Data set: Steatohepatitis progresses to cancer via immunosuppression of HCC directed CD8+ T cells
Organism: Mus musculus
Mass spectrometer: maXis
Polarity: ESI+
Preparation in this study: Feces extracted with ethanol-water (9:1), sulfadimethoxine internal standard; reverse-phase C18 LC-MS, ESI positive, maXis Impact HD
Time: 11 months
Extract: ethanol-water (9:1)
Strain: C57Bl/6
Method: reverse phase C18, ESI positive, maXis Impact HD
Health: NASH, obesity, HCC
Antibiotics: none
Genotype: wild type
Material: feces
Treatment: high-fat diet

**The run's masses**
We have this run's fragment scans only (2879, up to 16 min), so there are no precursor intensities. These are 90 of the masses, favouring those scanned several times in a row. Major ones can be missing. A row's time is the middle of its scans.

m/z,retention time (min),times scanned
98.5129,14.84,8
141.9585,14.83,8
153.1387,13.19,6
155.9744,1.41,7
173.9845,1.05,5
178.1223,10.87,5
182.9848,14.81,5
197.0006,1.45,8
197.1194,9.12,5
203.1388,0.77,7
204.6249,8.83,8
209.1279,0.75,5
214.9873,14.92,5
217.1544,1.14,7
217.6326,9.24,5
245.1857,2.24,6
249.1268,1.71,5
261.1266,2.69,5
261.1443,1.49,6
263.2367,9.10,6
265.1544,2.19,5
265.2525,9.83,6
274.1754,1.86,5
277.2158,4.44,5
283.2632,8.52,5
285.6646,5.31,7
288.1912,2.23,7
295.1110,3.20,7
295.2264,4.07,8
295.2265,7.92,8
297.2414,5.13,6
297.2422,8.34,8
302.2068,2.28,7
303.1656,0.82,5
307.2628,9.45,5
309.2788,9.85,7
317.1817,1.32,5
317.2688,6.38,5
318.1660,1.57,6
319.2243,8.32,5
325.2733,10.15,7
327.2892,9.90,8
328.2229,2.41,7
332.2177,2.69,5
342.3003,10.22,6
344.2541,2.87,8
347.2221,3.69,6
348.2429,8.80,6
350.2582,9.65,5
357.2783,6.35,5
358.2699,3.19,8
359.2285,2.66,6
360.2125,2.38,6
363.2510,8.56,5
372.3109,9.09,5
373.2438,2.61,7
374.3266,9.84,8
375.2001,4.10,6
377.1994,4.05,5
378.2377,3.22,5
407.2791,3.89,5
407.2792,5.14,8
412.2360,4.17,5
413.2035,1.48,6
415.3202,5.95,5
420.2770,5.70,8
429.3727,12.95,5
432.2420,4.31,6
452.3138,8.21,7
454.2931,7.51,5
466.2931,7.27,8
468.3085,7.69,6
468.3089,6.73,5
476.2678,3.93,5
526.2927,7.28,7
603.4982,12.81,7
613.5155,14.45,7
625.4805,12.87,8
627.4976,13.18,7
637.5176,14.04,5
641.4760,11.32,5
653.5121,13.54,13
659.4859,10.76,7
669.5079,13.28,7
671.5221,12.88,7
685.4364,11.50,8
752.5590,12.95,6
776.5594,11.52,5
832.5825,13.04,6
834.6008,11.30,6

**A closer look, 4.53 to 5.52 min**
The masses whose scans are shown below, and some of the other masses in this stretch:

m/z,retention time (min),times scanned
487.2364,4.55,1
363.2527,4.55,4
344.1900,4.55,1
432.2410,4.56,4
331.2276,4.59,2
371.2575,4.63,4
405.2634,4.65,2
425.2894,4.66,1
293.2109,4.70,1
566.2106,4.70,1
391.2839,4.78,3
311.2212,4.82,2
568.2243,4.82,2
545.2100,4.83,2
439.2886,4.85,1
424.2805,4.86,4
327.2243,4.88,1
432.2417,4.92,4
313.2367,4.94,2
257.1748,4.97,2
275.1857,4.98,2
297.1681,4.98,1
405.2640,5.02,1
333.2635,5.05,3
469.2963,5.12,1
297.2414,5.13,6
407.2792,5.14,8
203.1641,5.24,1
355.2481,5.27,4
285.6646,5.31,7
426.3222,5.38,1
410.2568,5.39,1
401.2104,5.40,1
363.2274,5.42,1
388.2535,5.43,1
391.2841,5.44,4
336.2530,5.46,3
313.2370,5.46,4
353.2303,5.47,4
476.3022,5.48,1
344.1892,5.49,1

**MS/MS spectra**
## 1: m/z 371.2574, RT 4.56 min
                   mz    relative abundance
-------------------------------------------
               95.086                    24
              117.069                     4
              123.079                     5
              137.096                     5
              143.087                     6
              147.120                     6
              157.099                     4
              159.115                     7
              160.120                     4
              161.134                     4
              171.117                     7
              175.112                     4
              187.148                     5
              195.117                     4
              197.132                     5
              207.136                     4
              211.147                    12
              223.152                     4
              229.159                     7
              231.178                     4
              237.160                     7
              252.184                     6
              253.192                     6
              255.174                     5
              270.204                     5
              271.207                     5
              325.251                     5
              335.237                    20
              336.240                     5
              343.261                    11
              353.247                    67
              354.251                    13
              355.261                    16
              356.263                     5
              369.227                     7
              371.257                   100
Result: The ion is C24H35O3+. Confidence 0.99.
Peaks:
  371.257 = C24H35O3+ precursor
  353.247 = C24H33O2+
  335.237 = C24H31O+
  271.207 = C19H27O+
  255.174 = C18H23O+
  229.159 = C16H21O+
  195.117 = C15H15+
  187.148 = C14H19+
  175.112 = C12H15O+
  171.117 = C13H15+
  137.096 = C9H13O+
  95.086 = C7H11+

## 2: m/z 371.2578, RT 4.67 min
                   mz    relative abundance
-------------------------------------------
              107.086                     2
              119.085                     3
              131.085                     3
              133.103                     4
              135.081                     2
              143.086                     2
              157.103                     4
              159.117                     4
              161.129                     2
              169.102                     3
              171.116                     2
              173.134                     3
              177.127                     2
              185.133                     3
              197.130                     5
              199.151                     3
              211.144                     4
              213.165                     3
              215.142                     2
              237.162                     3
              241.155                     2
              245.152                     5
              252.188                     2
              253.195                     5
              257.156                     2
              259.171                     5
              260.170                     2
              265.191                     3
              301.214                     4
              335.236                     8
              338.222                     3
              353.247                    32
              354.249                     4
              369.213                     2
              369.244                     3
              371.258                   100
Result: The ion is C24H35O3+. Confidence 1.00.
Peaks:
  371.258 = C24H35O3+ precursor
  353.247 = C24H33O2+
  259.171 = C17H23O2+
  253.195 = C19H25+
  213.165 = C16H21+
  185.133 = C14H17+
  177.127 = C12H17O+
  171.116 = C13H15+
  169.102 = C13H13+
  159.117 = C12H15+
  143.086 = C11H11+
  135.081 = C9H11O+
  131.085 = C10H11+
  119.085 = C9H11+
  107.086 = C8H11+

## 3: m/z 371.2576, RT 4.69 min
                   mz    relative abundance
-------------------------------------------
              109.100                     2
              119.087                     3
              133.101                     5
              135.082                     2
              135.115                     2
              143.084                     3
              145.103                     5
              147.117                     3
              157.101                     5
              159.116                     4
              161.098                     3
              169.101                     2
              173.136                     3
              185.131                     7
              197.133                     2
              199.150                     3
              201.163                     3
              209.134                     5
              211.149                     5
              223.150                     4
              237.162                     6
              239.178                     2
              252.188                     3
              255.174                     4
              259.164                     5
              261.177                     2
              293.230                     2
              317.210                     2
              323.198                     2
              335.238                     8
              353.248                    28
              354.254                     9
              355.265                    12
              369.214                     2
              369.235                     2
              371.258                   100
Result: The ion is C24H35O3+. Confidence 1.00.
Peaks:
  371.258 = C24H35O3+ precursor
  353.248 = C24H33O2+
  335.238 = C24H31O+
  317.210 = C20H29O3+
  255.174 = C18H23O+
  252.188 = C19H24+•
  209.134 = C16H17+
  197.133 = C15H17+
  169.101 = C13H13+
  159.116 = C12H15+
  157.101 = C12H13+
  147.117 = C11H15+
  133.101 = C10H13+

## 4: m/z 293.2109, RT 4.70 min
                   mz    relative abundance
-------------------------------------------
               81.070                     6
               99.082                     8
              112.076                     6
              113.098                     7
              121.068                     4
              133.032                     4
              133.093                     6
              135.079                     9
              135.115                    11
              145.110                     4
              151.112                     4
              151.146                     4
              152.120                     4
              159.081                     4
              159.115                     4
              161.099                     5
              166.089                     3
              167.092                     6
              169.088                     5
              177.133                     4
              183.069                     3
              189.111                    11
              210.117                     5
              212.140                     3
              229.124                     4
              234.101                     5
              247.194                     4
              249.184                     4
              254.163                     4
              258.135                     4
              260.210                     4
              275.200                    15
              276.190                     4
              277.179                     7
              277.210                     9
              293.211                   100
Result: The ion is C18H29O3+.

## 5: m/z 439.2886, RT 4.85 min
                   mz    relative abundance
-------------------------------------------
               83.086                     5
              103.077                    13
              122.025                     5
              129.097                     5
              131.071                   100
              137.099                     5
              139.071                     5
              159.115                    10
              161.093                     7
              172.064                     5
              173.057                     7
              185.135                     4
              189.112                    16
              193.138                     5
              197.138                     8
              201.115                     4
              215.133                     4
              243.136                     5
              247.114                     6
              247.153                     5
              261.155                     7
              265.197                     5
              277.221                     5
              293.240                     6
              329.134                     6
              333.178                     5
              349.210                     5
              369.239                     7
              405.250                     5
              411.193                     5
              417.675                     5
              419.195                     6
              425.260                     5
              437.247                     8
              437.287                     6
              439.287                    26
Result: Ion formula probably C21H43O9+. A better scan would help confirm this. Confidence 0.75.
Structure candidates for C21H42O9 [M+H]+, most likely first:
  0.11 CC(O)COC(C)COC(C)COC(C)COC(C)COC(C)COC(C)C(=O)O (in silico)
  0.06 CC(O)COC(C)COC(C)COC(C)COC(C)COC(C)COCCC(=O)O
  0.83 none of these
Peaks:
  439.287 = C21H43O9+ precursor
  405.250 = C20H37O8+
  247.153 = C12H23O5+
  189.112 = C9H17O4+
  131.071 = C6H11O3+
  83.086 = C6H11+

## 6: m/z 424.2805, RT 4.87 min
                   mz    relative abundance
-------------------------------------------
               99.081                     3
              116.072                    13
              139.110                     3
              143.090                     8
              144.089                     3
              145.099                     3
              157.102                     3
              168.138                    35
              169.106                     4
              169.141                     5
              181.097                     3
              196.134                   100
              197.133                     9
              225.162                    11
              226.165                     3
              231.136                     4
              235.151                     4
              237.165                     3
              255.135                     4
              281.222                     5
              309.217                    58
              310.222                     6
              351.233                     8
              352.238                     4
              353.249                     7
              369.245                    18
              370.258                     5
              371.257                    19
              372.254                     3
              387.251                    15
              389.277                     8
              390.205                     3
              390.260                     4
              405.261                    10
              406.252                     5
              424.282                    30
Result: Likely formula C22H37N3O5 ([M+H]+, ion C22H38N3O5+). Confidence 0.94.
Peaks:
  424.282 = C22H38N3O5+ precursor
  387.251 = C22H33N3O3+•
  371.257 = C22H33N3O2+•
  370.258 = C20H36NO5+
  352.238 = C22H30N3O+
  309.217 = C17H29N2O3+
  281.222 = C16H29N2O2+
  197.133 = C15H17+
  196.134 = C11H18NO2+
  168.138 = C10H18NO+

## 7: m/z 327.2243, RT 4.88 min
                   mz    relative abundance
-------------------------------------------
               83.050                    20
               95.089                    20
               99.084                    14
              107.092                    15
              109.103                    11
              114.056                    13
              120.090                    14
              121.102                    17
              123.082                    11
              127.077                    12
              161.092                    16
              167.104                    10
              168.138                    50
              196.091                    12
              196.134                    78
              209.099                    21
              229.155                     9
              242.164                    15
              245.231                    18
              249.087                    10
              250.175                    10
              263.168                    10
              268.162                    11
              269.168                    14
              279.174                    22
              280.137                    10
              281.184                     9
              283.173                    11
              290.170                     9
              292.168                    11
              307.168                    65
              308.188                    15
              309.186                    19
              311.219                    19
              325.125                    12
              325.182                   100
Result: By mass alone: 161.092 C6H13N2O3+, 121.102 C9H13+, 83.050 C5H7O+.

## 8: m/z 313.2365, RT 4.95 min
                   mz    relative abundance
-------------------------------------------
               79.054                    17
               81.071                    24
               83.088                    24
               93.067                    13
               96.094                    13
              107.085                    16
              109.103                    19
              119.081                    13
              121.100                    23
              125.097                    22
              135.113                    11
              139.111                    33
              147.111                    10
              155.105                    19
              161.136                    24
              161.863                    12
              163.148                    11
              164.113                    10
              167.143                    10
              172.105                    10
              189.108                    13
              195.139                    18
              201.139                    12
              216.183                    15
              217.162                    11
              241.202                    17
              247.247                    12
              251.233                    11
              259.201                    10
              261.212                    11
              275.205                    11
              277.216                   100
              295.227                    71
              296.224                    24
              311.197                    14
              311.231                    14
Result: Ion formula probably C18H33O4+.

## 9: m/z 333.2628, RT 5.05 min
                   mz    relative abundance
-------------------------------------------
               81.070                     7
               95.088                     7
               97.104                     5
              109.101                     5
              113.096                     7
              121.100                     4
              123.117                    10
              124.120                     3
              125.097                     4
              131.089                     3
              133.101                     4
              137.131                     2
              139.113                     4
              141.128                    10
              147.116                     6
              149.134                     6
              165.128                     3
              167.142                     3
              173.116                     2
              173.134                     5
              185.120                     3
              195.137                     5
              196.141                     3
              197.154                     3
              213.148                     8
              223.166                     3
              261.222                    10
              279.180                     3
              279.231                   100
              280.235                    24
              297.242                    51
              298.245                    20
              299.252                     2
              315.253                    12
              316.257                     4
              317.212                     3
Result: Likely formula C18H36O5 ([M+H]+, ion C18H37O5+). Confidence 0.96.
Peaks:
  315.253 = C18H35O4+
  297.242 = C18H33O3+
  279.231 = C18H31O2+
  261.222 = C18H29O+
  173.134 = C13H17+
  147.116 = C11H15+
  141.128 = C9H17O+
  133.101 = C10H13+
  123.117 = C9H15+
  113.096 = C7H13O+
  109.101 = C8H13+
  81.070 = C6H9+

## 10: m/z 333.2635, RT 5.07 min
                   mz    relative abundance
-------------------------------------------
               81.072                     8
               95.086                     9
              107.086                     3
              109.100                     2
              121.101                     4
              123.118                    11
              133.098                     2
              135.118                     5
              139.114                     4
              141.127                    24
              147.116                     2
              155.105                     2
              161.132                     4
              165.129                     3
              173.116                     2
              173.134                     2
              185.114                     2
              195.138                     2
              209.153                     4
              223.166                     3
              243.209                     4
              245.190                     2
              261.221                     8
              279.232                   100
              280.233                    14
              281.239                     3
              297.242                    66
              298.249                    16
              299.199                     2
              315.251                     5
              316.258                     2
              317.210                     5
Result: Likely formula C18H36O5 ([M+H]+, ion C18H37O5+). Confidence 0.97.
Peaks:
  297.242 = C18H33O3+
  279.232 = C18H31O2+
  261.221 = C18H29O+
  141.127 = C9H17O+
  123.118 = C9H15+
  121.101 = C9H13+
  95.086 = C7H11+

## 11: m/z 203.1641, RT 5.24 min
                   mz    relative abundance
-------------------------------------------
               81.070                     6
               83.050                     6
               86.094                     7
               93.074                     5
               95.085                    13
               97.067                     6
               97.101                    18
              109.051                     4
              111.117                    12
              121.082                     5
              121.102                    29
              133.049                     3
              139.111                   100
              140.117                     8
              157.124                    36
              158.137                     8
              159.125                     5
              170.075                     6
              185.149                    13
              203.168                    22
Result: Likely formula C11H22O3 ([M+H]+, ion C11H23O3+). Confidence 0.86.
Peaks:
  139.111 = C9H15O+
  121.102 = C9H13+
  111.117 = C8H15+
  97.101 = C7H13+
  95.085 = C7H11+
  83.050 = C5H7O+
  81.070 = C6H9+

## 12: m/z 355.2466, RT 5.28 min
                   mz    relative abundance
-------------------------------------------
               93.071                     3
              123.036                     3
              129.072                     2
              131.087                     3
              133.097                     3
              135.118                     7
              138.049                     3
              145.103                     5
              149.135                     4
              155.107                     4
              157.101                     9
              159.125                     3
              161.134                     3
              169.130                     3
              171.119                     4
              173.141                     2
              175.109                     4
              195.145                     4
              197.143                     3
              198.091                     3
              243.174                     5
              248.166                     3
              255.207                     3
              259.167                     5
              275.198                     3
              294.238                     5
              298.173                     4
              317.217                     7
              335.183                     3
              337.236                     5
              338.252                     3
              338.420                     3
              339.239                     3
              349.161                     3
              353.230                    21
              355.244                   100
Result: Losses from the precursor: H2O to 337.236. By mass alone: 155.107 C9H15O2+, 135.118 C10H15+, 133.097 C5H13N2O2+.

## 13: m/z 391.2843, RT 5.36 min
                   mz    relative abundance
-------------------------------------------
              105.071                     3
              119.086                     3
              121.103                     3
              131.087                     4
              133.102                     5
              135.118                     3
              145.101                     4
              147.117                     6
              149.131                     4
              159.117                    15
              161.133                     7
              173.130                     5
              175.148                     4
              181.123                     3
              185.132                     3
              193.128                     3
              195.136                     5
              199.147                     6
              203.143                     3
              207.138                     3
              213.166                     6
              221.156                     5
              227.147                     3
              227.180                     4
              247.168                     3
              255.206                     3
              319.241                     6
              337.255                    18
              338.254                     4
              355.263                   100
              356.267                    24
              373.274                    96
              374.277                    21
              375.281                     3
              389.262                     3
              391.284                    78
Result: The ion is C24H39O4+. Confidence 1.00. Likely class: Steroids and steroid derivatives.
Peaks:
  391.284 = C24H39O4+ precursor
  373.274 = C24H37O3+
  355.263 = C24H35O2+
  337.255 = C24H33O+
  319.241 = C24H31+
  161.133 = C12H17+
  159.117 = C12H15+
  147.117 = C11H15+
  145.101 = C11H13+
  133.102 = C10H13+

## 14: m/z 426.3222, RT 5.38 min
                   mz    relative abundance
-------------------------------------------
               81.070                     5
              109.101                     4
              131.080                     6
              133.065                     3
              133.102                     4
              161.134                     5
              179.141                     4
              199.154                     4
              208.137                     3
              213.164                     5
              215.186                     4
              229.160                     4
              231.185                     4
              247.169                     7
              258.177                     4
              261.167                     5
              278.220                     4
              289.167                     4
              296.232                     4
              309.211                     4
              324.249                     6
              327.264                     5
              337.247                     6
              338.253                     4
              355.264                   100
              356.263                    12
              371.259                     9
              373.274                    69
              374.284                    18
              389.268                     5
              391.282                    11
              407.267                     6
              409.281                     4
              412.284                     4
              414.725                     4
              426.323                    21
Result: Likely cholic acid, CC(CCC(=O)O)C1CCC2C3C(O)CC4CC(O)CCC4(C)C3CC(O)C12C or a close isomer (C24H40O5, [M+NH4]+). A better scan would help confirm this. Confidence 0.74.
Structure candidates for C24H40O5 [M+NH4]+, most likely first:
  0.13 cholic acid, CC(CCC(=O)O)C1CCC2C3C(O)CC4CC(O)CCC4(C)C3CC(O)C12C
  0.05 Muricholic acid, CC(CCC(=O)O)C1CCC2C3C(O)C(O)C4CC(O)CCC4(C)C3CCC12C
  0.04 1,3,12-Trihydroxycholan-24-oic acid, CC(CCC(=O)O)C1CCC2C3CCC4CC(O)CC(O)C4(C)C3CC(O)C12C
  0.78 none of these
Peaks:
  426.323 = C24H44NO5+ precursor
  374.284 = C24H38O3+•
  373.274 = C24H37O3+
  355.264 = C24H35O2+
  213.164 = C16H21+
  161.134 = C12H17+
  109.101 = C8H13+
  81.070 = C6H9+

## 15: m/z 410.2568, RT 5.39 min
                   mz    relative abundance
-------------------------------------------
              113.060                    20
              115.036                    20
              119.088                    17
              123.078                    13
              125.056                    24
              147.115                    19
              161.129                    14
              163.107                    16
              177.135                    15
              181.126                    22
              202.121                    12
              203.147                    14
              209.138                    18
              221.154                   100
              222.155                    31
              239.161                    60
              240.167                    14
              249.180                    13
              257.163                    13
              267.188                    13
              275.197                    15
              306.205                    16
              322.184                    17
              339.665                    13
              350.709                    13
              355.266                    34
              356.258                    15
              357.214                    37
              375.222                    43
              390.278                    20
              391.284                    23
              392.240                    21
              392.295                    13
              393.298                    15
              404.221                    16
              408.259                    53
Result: By mass alone: 163.107 C6H15N2O3+, 113.060 C6H9O2+.

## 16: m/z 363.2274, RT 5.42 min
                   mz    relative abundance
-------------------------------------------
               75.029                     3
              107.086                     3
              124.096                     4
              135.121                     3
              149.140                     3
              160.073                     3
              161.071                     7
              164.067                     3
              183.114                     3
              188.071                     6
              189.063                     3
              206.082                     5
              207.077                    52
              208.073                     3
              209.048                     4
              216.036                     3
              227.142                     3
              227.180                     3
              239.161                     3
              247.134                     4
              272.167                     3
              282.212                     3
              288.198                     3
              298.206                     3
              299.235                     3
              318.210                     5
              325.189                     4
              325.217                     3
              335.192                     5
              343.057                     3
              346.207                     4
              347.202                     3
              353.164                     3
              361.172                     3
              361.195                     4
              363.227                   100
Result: Likely formula C20H30N2O4 ([M+H]+, ion C20H31N2O4+). Confidence 0.79.
Peaks:
  363.227 = C20H31N2O4+ precursor
  227.180 = C17H23+
  207.077 = C10H11N2O3+
  206.082 = C11H12NO3+
  188.071 = C11H10NO2+
  161.071 = C9H9N2O+
  107.086 = C8H11+

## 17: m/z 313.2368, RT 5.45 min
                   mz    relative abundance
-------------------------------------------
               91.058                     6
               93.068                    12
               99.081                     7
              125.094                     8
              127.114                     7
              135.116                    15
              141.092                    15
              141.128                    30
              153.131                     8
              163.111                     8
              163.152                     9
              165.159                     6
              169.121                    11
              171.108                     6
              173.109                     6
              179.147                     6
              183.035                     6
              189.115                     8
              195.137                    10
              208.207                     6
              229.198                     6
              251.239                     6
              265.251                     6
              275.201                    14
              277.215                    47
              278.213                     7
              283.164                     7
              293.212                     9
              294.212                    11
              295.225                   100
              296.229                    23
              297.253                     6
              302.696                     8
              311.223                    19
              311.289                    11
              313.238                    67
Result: Likely formula C18H32O4 ([M+H]+, ion C18H33O4+).

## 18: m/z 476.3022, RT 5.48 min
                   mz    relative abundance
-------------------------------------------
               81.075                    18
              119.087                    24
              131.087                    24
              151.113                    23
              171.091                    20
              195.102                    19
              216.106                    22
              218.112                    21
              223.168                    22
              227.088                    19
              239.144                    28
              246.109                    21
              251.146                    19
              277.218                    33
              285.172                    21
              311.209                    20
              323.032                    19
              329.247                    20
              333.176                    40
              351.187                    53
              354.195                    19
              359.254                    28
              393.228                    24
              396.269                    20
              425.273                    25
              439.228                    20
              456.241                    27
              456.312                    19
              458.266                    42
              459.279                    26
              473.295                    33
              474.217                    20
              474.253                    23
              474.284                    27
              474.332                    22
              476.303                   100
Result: Ion formula probably C28H38N5O2+.

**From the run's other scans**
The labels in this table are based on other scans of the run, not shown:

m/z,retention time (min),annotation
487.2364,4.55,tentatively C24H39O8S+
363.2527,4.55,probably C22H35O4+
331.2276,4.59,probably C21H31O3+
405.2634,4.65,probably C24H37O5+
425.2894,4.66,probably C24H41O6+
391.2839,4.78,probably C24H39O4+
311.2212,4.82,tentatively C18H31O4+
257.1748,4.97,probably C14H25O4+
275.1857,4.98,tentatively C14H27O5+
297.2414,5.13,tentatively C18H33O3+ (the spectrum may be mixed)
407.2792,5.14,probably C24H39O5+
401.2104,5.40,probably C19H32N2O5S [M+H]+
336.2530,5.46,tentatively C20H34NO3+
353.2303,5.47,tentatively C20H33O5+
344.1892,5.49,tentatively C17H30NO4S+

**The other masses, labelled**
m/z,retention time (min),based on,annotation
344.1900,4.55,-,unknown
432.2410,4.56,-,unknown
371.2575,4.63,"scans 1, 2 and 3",C24H35O3+
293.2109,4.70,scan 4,probably C18H29O3+
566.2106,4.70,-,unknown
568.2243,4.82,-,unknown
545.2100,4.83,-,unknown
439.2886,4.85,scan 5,tentatively C21H43O9+
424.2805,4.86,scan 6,probably C22H37N3O5 [M+H]+
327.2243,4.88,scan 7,unknown
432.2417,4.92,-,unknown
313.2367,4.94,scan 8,tentatively C18H33O4+
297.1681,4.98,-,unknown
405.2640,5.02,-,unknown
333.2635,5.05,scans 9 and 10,probably C18H36O5 [M+H]+
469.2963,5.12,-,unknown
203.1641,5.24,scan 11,probably C11H22O3 [M+H]+
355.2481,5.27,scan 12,unknown
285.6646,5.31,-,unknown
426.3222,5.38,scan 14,"likely cholic acid or an isomer, C24H40O5 [M+NH4]+"
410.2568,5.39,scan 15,unknown
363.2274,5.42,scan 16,probably C20H30N2O4 [M+H]+
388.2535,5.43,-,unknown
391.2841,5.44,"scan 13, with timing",probably [M+H-H2O]+ of the molecule that gives 426.3222 (likely cholic acid or an isomer)
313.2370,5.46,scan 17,probably C18H32O4 [M+H]+
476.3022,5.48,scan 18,tentatively C28H38N5O2+

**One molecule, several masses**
- At 5.38 min, 2 masses probably come from one molecule, likely cholic acid or an isomer (C24H40O5): 426.3222 [M+NH4]+ and 391.2841 [M+H-H2O]+.